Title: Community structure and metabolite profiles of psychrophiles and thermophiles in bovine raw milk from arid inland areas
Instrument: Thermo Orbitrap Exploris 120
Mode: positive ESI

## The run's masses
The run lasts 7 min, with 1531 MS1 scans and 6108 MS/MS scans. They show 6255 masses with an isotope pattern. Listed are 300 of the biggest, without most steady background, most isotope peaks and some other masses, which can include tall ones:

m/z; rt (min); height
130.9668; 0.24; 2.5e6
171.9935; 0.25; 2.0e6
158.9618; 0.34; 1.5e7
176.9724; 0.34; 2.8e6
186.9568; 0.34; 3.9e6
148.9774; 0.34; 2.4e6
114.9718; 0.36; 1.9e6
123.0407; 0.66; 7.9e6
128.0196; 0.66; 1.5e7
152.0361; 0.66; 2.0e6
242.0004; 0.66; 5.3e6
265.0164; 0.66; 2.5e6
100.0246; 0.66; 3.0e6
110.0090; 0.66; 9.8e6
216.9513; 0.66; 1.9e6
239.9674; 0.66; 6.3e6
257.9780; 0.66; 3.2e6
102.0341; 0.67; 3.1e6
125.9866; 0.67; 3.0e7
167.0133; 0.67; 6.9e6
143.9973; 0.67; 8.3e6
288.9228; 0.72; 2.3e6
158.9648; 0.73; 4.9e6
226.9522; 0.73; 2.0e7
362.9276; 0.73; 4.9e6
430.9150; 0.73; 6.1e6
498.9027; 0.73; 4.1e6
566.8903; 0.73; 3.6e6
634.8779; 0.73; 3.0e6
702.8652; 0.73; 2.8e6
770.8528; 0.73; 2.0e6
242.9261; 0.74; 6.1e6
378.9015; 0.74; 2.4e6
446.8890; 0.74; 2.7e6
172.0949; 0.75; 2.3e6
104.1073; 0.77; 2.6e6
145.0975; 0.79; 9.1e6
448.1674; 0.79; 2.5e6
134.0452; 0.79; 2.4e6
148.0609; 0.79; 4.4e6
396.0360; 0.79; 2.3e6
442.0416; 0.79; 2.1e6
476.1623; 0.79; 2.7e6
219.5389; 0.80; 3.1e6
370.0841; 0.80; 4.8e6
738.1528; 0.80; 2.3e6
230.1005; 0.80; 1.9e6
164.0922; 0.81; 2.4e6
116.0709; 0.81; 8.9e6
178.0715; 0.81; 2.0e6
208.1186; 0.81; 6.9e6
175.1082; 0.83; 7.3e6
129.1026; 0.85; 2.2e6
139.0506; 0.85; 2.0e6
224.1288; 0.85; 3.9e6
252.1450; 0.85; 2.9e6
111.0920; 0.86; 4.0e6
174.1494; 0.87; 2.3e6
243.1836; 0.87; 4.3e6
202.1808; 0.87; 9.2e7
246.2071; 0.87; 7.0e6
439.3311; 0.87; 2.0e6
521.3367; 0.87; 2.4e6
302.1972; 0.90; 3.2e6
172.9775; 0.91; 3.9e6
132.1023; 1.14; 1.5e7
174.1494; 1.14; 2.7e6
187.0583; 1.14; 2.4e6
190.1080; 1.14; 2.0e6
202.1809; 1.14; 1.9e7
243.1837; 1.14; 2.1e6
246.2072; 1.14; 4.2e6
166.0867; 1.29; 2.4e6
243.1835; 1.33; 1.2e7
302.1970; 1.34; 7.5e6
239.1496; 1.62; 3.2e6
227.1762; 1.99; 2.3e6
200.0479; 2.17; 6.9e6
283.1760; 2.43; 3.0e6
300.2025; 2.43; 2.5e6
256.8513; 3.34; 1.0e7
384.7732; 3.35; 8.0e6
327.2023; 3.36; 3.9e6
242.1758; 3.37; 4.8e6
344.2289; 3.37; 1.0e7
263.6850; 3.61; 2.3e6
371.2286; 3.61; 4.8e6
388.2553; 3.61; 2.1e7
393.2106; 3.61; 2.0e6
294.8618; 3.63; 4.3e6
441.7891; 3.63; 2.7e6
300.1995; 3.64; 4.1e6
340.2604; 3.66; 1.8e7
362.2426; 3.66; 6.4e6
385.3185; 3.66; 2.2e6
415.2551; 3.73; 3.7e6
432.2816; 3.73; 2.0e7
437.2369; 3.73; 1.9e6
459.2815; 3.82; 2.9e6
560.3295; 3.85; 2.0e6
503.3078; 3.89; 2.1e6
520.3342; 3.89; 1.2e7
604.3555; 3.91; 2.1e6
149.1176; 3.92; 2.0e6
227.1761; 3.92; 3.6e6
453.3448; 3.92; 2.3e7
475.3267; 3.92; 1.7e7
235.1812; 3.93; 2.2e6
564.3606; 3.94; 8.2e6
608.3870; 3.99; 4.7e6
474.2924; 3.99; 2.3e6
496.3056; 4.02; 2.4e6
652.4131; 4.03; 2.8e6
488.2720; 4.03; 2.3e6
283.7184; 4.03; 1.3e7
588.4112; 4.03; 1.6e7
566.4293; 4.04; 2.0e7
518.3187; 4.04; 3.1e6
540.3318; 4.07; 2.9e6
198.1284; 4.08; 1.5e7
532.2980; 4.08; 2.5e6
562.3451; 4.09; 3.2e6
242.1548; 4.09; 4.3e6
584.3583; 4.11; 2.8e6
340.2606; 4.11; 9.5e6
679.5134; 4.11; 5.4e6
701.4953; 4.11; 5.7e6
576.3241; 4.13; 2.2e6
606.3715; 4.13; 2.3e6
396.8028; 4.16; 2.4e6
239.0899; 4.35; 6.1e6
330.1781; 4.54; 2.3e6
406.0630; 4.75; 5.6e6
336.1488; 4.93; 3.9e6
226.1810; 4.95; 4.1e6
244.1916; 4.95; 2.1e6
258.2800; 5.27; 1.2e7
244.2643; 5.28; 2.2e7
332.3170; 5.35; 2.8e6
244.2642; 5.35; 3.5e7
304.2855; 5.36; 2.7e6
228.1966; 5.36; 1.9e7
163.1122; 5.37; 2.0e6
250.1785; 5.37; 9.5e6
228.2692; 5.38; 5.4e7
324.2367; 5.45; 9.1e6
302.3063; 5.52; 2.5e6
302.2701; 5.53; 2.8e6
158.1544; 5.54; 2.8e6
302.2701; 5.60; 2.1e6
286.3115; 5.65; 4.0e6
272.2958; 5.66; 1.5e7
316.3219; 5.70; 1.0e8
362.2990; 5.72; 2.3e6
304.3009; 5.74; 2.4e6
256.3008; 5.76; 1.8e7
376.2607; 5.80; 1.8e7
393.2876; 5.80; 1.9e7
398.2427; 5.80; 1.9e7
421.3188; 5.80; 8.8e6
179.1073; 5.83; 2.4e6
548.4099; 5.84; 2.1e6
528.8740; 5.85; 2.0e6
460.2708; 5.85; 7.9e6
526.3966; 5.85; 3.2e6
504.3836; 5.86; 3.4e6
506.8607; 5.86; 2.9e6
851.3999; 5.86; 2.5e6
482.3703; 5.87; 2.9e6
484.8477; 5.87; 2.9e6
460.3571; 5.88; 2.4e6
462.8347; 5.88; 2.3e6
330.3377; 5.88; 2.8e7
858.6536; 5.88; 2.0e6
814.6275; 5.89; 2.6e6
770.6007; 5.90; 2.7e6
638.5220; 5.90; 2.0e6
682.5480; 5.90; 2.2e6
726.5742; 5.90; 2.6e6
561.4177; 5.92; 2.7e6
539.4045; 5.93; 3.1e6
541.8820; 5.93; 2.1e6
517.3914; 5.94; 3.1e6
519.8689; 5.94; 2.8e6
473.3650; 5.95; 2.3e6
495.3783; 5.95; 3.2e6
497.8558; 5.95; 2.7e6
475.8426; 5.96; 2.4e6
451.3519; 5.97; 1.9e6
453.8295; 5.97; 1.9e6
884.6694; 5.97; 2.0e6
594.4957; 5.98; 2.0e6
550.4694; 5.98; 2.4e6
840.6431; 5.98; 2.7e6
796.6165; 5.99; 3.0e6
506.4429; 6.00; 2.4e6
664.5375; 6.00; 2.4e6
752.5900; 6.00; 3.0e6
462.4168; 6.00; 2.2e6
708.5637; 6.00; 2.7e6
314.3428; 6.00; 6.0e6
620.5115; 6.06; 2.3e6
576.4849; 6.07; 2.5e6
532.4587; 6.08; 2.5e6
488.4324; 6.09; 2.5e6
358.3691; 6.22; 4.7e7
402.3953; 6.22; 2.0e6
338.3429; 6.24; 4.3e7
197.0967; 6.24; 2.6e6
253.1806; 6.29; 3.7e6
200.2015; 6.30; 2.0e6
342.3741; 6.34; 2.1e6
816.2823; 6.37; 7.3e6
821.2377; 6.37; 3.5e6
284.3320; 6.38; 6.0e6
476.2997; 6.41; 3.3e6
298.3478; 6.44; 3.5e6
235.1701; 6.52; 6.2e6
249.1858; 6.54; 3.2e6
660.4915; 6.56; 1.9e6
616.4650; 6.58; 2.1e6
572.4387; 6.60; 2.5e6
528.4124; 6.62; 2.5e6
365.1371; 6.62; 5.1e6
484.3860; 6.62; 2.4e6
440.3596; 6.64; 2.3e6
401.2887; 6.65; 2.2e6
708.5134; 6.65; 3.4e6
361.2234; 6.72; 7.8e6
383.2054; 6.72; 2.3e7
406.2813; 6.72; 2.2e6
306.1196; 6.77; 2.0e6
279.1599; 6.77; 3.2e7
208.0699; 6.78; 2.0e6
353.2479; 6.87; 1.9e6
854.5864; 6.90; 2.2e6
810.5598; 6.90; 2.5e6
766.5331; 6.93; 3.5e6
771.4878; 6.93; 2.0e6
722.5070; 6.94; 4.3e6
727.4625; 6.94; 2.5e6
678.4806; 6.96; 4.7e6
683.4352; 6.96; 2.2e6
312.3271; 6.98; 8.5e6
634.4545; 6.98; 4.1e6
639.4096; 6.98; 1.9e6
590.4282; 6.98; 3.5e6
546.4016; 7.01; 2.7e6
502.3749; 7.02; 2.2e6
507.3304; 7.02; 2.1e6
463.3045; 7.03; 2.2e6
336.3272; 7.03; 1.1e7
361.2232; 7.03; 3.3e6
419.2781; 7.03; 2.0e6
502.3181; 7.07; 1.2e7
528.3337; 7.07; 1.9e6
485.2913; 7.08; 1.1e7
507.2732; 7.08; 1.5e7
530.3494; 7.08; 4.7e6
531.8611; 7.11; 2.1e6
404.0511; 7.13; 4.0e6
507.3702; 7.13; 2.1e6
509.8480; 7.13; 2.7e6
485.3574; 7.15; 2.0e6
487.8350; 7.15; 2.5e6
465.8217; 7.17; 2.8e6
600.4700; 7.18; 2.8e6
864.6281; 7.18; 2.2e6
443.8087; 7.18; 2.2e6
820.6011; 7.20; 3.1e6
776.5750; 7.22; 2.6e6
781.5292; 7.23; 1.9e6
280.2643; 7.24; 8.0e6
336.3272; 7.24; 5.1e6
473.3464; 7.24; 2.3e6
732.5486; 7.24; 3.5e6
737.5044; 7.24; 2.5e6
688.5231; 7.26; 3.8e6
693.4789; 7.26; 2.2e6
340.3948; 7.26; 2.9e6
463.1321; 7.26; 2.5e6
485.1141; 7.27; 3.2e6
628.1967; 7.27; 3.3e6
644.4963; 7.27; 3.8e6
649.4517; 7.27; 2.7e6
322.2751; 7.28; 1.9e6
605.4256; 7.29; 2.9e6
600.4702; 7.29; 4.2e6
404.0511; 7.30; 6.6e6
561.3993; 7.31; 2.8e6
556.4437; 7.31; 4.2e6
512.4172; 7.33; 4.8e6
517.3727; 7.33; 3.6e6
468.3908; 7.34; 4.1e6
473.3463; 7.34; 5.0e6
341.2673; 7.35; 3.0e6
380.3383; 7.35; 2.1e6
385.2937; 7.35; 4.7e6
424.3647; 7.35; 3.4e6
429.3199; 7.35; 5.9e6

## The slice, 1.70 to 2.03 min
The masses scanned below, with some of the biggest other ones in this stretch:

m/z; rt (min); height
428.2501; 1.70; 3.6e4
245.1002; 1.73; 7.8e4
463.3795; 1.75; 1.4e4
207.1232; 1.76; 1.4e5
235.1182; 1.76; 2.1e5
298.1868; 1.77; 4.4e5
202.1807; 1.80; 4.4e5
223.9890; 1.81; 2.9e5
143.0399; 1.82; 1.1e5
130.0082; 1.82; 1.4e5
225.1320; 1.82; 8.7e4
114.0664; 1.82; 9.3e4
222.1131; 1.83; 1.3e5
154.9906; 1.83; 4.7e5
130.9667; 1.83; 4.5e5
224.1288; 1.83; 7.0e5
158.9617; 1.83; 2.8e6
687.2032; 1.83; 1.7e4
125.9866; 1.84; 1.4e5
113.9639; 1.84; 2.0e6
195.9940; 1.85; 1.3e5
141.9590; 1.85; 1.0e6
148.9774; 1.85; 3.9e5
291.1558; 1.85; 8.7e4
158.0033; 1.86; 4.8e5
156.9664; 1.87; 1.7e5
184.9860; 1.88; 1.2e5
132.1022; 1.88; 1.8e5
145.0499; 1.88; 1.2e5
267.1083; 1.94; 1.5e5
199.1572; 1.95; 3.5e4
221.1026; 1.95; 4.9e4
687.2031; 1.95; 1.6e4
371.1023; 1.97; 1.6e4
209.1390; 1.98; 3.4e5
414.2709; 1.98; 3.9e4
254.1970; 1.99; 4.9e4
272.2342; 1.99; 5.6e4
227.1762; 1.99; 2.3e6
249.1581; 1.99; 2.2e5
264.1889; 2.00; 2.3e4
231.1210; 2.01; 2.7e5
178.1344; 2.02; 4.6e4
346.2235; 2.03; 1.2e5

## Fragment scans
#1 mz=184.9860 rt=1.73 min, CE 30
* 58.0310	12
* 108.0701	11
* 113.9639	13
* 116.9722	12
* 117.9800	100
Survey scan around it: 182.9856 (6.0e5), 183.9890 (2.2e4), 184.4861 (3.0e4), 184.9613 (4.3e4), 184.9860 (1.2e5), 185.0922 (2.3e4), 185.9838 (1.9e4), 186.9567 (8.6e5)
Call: Likely inorganic or metal-containing ion. Estimated probability 0.65.

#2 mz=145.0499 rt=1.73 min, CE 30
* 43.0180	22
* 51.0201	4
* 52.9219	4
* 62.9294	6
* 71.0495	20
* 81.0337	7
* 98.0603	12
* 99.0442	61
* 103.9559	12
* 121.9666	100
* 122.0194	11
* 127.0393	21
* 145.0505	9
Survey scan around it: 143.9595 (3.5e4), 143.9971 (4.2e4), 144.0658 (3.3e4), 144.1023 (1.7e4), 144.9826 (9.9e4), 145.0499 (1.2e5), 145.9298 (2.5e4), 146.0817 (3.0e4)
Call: Mass differences fit H2O to 127.0393, CH2O2 to 99.0442, C2H2O3 to 71.0495. The ion is C6H9O4+. Some main peaks are unassigned, so the spectrum may be mixed.

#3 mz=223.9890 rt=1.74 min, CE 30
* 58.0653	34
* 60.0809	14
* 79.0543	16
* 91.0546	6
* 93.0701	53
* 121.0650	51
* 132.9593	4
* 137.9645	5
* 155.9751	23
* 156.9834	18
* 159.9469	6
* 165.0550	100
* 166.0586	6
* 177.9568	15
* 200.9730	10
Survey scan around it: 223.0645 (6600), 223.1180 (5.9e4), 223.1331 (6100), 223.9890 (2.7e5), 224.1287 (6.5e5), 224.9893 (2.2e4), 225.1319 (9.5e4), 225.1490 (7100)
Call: Unassigned. The spectrum may be mixed.

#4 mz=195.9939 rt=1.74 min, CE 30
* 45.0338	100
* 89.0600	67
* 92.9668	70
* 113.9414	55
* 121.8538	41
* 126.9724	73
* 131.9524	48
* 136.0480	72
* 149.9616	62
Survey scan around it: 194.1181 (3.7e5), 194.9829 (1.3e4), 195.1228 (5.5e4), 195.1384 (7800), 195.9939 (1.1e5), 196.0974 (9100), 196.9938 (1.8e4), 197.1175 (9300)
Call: Likely inorganic or metal-containing ion. This scan alone may not settle the call. Estimated probability 0.78.

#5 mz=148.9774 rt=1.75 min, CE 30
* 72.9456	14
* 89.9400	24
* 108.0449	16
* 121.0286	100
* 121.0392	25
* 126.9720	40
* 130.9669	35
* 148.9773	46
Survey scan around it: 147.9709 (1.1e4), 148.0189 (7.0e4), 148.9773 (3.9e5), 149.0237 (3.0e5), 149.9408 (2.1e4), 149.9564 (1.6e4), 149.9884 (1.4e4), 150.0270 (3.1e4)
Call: Likely iron adduct ion: FeC3H6N2Na+. Estimated probability 0.95.

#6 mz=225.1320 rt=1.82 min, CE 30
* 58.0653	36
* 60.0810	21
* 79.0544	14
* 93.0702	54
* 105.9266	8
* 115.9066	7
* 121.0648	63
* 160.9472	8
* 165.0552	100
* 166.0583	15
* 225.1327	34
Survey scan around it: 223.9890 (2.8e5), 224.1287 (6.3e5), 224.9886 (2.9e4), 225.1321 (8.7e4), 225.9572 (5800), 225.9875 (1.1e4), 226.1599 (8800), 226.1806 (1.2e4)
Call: The ion is C12H18NO3+. The selected precursor is its M+1 isotope peak. Estimated probability 0.96.

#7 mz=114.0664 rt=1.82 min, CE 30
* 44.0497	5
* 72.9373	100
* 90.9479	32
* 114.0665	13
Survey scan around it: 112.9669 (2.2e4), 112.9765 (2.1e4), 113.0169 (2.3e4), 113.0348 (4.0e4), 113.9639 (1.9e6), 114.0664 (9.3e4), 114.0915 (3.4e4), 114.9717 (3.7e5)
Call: Ion formula probably C4H8N3O+. Some main peaks are unassigned, so the spectrum may be mixed. The spectrum may be mixed.

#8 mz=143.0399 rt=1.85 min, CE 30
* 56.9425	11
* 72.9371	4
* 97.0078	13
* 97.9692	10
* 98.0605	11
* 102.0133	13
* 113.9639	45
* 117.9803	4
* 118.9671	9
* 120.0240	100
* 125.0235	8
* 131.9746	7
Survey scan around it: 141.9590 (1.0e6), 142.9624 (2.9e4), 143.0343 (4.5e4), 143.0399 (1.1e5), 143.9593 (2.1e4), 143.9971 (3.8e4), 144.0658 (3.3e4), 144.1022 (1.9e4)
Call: Low-mass fragments fit 98.0605 C5H8NO+. The spectrum may be mixed.

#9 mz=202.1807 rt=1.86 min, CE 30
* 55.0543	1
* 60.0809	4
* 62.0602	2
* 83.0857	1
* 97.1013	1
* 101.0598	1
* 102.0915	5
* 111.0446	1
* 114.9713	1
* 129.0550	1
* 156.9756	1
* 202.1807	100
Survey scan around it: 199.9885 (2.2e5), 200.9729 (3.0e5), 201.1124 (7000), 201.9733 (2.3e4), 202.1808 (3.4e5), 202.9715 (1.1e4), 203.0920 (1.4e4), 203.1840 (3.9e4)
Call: The ion is C11H24NO2+. Estimated probability 0.99.
Ranked candidates:
- 4-Hydroxy-1-(2-hydroxyethyl)-2,2,6,6-tetramethylpiperidine, CC1(C)CC(O)CC(C)(C)N1CCO as [M+H]+, p=17%
- CCCCC(=O)CC(O)C[N+](C)(C)C as [M]+ (in silico), p=13%
- not listed, p=70%

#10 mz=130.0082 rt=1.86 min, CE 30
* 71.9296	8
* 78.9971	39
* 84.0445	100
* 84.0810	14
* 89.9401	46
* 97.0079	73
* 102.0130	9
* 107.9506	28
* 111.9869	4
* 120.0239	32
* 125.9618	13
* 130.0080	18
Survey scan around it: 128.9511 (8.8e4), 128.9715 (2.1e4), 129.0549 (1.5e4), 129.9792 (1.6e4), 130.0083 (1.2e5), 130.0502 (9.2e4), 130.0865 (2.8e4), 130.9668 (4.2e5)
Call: Likely aluminium adduct ion: AlC3H5NO3+. Estimated probability 0.52. The spectrum may be mixed.

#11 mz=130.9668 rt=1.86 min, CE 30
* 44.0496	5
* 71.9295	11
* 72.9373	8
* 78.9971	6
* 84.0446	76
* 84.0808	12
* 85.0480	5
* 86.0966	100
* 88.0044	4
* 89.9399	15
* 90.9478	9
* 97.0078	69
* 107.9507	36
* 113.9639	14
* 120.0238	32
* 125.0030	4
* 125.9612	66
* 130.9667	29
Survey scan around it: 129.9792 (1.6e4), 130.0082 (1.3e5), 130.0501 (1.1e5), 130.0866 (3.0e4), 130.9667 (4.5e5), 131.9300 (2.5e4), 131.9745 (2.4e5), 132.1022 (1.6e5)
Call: Unassigned.

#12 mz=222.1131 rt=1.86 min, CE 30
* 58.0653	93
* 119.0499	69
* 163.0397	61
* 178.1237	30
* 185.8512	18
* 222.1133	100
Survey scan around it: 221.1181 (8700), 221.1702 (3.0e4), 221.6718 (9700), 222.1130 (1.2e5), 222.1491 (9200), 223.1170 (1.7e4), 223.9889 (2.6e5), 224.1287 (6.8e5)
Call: The ion is C12H16NO3+. Estimated probability 1.00.

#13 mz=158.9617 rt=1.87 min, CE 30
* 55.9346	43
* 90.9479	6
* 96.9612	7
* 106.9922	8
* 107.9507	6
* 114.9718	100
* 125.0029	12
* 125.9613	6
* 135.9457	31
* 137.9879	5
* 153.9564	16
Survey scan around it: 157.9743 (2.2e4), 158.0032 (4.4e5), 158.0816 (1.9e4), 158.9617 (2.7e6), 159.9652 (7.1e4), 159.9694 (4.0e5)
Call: Likely salt cluster ion. Estimated probability 0.80.

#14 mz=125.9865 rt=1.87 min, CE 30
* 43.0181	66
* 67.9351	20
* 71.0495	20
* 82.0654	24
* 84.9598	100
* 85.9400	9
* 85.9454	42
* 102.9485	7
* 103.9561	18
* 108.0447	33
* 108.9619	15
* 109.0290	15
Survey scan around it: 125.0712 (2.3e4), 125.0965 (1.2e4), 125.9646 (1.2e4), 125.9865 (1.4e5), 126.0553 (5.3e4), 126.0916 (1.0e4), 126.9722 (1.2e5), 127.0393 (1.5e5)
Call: Likely inorganic or metal-containing ion. Estimated probability 0.80.

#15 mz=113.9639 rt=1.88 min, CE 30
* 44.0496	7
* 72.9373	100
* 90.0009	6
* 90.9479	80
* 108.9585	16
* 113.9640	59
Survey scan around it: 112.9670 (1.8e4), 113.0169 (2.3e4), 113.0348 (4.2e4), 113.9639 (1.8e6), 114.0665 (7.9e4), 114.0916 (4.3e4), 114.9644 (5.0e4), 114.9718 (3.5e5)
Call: Likely iron adduct ion: FeC2H4NO+. Estimated probability 0.97.

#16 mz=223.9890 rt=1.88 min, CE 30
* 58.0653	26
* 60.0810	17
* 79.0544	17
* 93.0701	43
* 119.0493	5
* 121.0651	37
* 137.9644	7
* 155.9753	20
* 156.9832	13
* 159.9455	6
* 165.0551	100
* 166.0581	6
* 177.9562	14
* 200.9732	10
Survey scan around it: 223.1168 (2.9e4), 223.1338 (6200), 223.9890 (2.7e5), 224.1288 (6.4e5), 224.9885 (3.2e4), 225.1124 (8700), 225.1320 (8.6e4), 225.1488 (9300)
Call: No confident match or formula. The spectrum may be mixed.

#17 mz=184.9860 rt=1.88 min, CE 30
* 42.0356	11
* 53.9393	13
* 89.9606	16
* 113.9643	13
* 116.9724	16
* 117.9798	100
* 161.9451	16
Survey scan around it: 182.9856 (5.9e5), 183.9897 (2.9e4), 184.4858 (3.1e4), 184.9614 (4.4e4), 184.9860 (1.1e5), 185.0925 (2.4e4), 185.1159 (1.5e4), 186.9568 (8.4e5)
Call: Likely inorganic or metal-containing ion. Estimated probability 0.65. The spectrum may be mixed.

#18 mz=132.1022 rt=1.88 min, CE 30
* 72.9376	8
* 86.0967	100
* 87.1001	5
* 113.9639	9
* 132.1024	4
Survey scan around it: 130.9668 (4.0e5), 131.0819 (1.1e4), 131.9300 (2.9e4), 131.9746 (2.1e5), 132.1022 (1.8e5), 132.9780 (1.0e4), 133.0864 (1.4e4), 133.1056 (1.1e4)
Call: Mass differences fit CH2O2 to 86.0967. [M+H]+ of C6H13NO2; a weak lead is Isoleucine, CCC(C)C(N)C(=O)O or something close to it. Estimated probability 0.60. The spectrum may be mixed.

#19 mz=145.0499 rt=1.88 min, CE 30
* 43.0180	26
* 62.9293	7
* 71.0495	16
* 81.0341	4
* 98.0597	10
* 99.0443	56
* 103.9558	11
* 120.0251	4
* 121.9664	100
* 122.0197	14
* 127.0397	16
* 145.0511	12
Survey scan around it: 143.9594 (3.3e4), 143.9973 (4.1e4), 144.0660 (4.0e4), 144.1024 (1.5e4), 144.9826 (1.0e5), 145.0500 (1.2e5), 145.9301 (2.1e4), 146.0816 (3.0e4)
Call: Mass differences fit CH2O2 to 99.0443. Peaks explained: 127.0397 C6H7O3+, 99.0443 C5H7O2+, 81.0341 C5H5O+, 71.0495 C4H7O+, 43.0180 C2H3O+. The ion is C6H9O4+. Some main peaks are unassigned, so the spectrum may be mixed. The spectrum may be mixed.

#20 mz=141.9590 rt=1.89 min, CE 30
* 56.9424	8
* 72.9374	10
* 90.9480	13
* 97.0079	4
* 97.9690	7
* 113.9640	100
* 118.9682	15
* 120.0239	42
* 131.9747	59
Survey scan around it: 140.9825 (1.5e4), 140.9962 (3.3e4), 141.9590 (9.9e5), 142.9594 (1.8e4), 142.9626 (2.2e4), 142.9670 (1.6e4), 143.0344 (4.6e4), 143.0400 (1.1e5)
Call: Likely inorganic or metal-containing ion. Estimated probability 0.80.

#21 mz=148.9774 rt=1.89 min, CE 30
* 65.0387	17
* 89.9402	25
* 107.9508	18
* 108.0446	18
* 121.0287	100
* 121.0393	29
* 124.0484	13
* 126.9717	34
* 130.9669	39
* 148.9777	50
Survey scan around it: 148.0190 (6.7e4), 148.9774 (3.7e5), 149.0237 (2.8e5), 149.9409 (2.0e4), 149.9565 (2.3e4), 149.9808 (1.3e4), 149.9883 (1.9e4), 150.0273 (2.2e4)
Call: Likely iron adduct ion: FeC3H6N2Na+. Estimated probability 0.95.

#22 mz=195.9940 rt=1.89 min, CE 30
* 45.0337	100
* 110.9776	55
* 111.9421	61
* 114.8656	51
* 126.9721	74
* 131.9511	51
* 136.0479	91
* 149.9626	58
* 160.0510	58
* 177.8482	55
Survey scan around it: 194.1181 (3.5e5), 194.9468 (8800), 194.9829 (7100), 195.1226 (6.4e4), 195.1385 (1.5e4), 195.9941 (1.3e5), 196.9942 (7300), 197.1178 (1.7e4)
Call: Likely inorganic or metal-containing ion. Estimated probability 0.65.

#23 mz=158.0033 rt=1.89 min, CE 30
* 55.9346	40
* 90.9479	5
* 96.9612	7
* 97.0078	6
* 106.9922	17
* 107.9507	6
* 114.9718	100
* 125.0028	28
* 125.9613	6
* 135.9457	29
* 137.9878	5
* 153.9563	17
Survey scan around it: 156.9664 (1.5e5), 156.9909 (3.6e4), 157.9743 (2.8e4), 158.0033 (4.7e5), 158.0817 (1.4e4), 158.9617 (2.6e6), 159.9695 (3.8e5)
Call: Likely inorganic or metal-containing ion. Estimated probability 0.80.

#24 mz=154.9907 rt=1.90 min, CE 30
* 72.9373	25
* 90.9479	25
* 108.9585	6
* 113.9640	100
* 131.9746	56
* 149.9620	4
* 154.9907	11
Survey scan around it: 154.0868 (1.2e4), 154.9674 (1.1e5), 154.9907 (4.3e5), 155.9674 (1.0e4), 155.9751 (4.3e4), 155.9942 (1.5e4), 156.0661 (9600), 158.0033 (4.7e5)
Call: Likely inorganic or metal-containing ion. Estimated probability 0.80.

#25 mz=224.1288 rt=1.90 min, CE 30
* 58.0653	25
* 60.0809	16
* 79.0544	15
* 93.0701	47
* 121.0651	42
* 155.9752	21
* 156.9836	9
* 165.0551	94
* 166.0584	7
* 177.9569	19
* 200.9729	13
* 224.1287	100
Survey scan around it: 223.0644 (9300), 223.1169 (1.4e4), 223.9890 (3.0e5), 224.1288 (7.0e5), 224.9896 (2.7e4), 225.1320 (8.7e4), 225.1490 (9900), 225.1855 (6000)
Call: The ion is C12H18NO3+. Estimated probability 1.00.

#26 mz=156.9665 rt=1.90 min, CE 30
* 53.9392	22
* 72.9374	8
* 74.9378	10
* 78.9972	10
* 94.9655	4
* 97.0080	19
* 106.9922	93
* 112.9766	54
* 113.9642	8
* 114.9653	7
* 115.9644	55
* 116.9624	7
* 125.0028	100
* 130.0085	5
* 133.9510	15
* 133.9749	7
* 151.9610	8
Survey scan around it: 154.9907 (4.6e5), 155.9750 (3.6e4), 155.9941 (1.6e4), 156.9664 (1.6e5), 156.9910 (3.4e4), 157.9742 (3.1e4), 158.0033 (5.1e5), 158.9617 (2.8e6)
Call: Likely inorganic or metal-containing ion. Estimated probability 0.80.

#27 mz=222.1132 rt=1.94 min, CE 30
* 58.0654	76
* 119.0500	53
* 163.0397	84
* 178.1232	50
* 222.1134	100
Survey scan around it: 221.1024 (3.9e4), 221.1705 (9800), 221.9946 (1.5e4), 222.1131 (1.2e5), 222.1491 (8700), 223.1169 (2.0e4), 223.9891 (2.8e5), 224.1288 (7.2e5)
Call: Fragments: 178.1232 C11H16NO+, 163.0397 C9H7O3+, 119.0500 C8H7O+, 58.0654 C3H8N+. The ion is C12H16NO3+. Estimated probability 1.00.

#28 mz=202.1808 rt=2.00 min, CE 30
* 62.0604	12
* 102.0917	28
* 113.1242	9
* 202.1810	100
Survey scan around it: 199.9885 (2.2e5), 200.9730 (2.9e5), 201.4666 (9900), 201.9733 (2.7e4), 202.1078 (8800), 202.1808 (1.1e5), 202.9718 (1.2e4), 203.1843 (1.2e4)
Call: The ion is C11H24NO2+. Estimated probability 0.99.
Ranked candidates for C11H23NO2 [M+H]+:
- 4-Hydroxy-1-(2-hydroxyethyl)-2,2,6,6-tetramethylpiperidine, CC1(C)CC(O)CC(C)(C)N1CCO, p=42%
- not listed, p=58%

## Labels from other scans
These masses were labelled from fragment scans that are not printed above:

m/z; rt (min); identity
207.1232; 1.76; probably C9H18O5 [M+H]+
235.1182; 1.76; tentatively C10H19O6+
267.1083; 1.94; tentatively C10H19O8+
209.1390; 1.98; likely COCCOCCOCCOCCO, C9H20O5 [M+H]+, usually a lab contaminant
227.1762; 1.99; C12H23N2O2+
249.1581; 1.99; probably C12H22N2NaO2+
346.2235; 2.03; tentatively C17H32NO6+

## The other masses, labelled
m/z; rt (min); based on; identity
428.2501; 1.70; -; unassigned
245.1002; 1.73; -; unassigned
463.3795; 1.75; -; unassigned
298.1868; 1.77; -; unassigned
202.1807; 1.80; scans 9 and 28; C11H24NO2+
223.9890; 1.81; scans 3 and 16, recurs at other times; unassigned (perhaps background, or a peak's tail)
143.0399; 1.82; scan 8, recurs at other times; unassigned (perhaps background, or a peak's tail)
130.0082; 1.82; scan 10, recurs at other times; probably an aluminium adduct ion (perhaps background, or a peak's tail)
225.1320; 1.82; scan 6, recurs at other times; perhaps an isotope peak of C12H18NO3+ (perhaps background, or a peak's tail)
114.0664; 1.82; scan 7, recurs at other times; tentatively C4H8N3O+ (the spectrum may be mixed) (perhaps background, or a peak's tail)
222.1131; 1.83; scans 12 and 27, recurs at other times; C12H16NO3+ (perhaps background, or a peak's tail)
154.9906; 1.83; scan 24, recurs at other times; probably an inorganic or metal-containing ion (perhaps background, or a peak's tail)
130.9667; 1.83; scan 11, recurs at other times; unassigned (perhaps background, or a peak's tail)
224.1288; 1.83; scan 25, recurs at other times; C12H18NO3+ (perhaps background, or a peak's tail)
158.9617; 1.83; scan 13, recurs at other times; probably a salt cluster ion (perhaps background, or a peak's tail)
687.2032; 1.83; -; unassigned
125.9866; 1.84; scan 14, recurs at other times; probably an inorganic or metal-containing ion (perhaps background, or a peak's tail)
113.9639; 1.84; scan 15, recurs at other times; probably an iron adduct ion (perhaps background, or a peak's tail)
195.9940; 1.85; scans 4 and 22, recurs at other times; probably an inorganic or metal-containing ion (perhaps background, or a peak's tail)
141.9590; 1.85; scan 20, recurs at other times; probably an inorganic or metal-containing ion (perhaps background, or a peak's tail)
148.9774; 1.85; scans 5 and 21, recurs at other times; probably an iron adduct ion (perhaps background, or a peak's tail)
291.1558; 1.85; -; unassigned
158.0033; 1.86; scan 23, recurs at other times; probably an inorganic or metal-containing ion (perhaps background, or a peak's tail)
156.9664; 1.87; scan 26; probably an inorganic or metal-containing ion
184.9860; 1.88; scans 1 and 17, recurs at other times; probably an inorganic or metal-containing ion (perhaps background, or a peak's tail)
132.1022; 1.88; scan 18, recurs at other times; tentatively Isoleucine or an isomer, C6H13NO2 [M+H]+ (the spectrum may be mixed) (perhaps background, or a peak's tail)
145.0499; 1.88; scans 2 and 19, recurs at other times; probably C6H9O4+ (the spectrum may be mixed) (perhaps background, or a peak's tail)
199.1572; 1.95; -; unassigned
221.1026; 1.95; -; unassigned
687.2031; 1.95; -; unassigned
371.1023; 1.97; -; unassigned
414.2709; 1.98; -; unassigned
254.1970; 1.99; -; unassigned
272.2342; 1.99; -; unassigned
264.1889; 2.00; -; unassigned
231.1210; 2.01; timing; probably [M+Na]+ of the molecule that gives 209.1390 (likely COCCOCCOCCOCCO), usually a lab contaminant
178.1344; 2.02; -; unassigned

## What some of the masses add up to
- At 1.98 min, 2 masses probably come from one molecule, likely COCCOCCOCCOCCO (C9H20O5), usually a lab contaminant: 209.1390 [M+H]+ and 231.1210 [M+Na]+.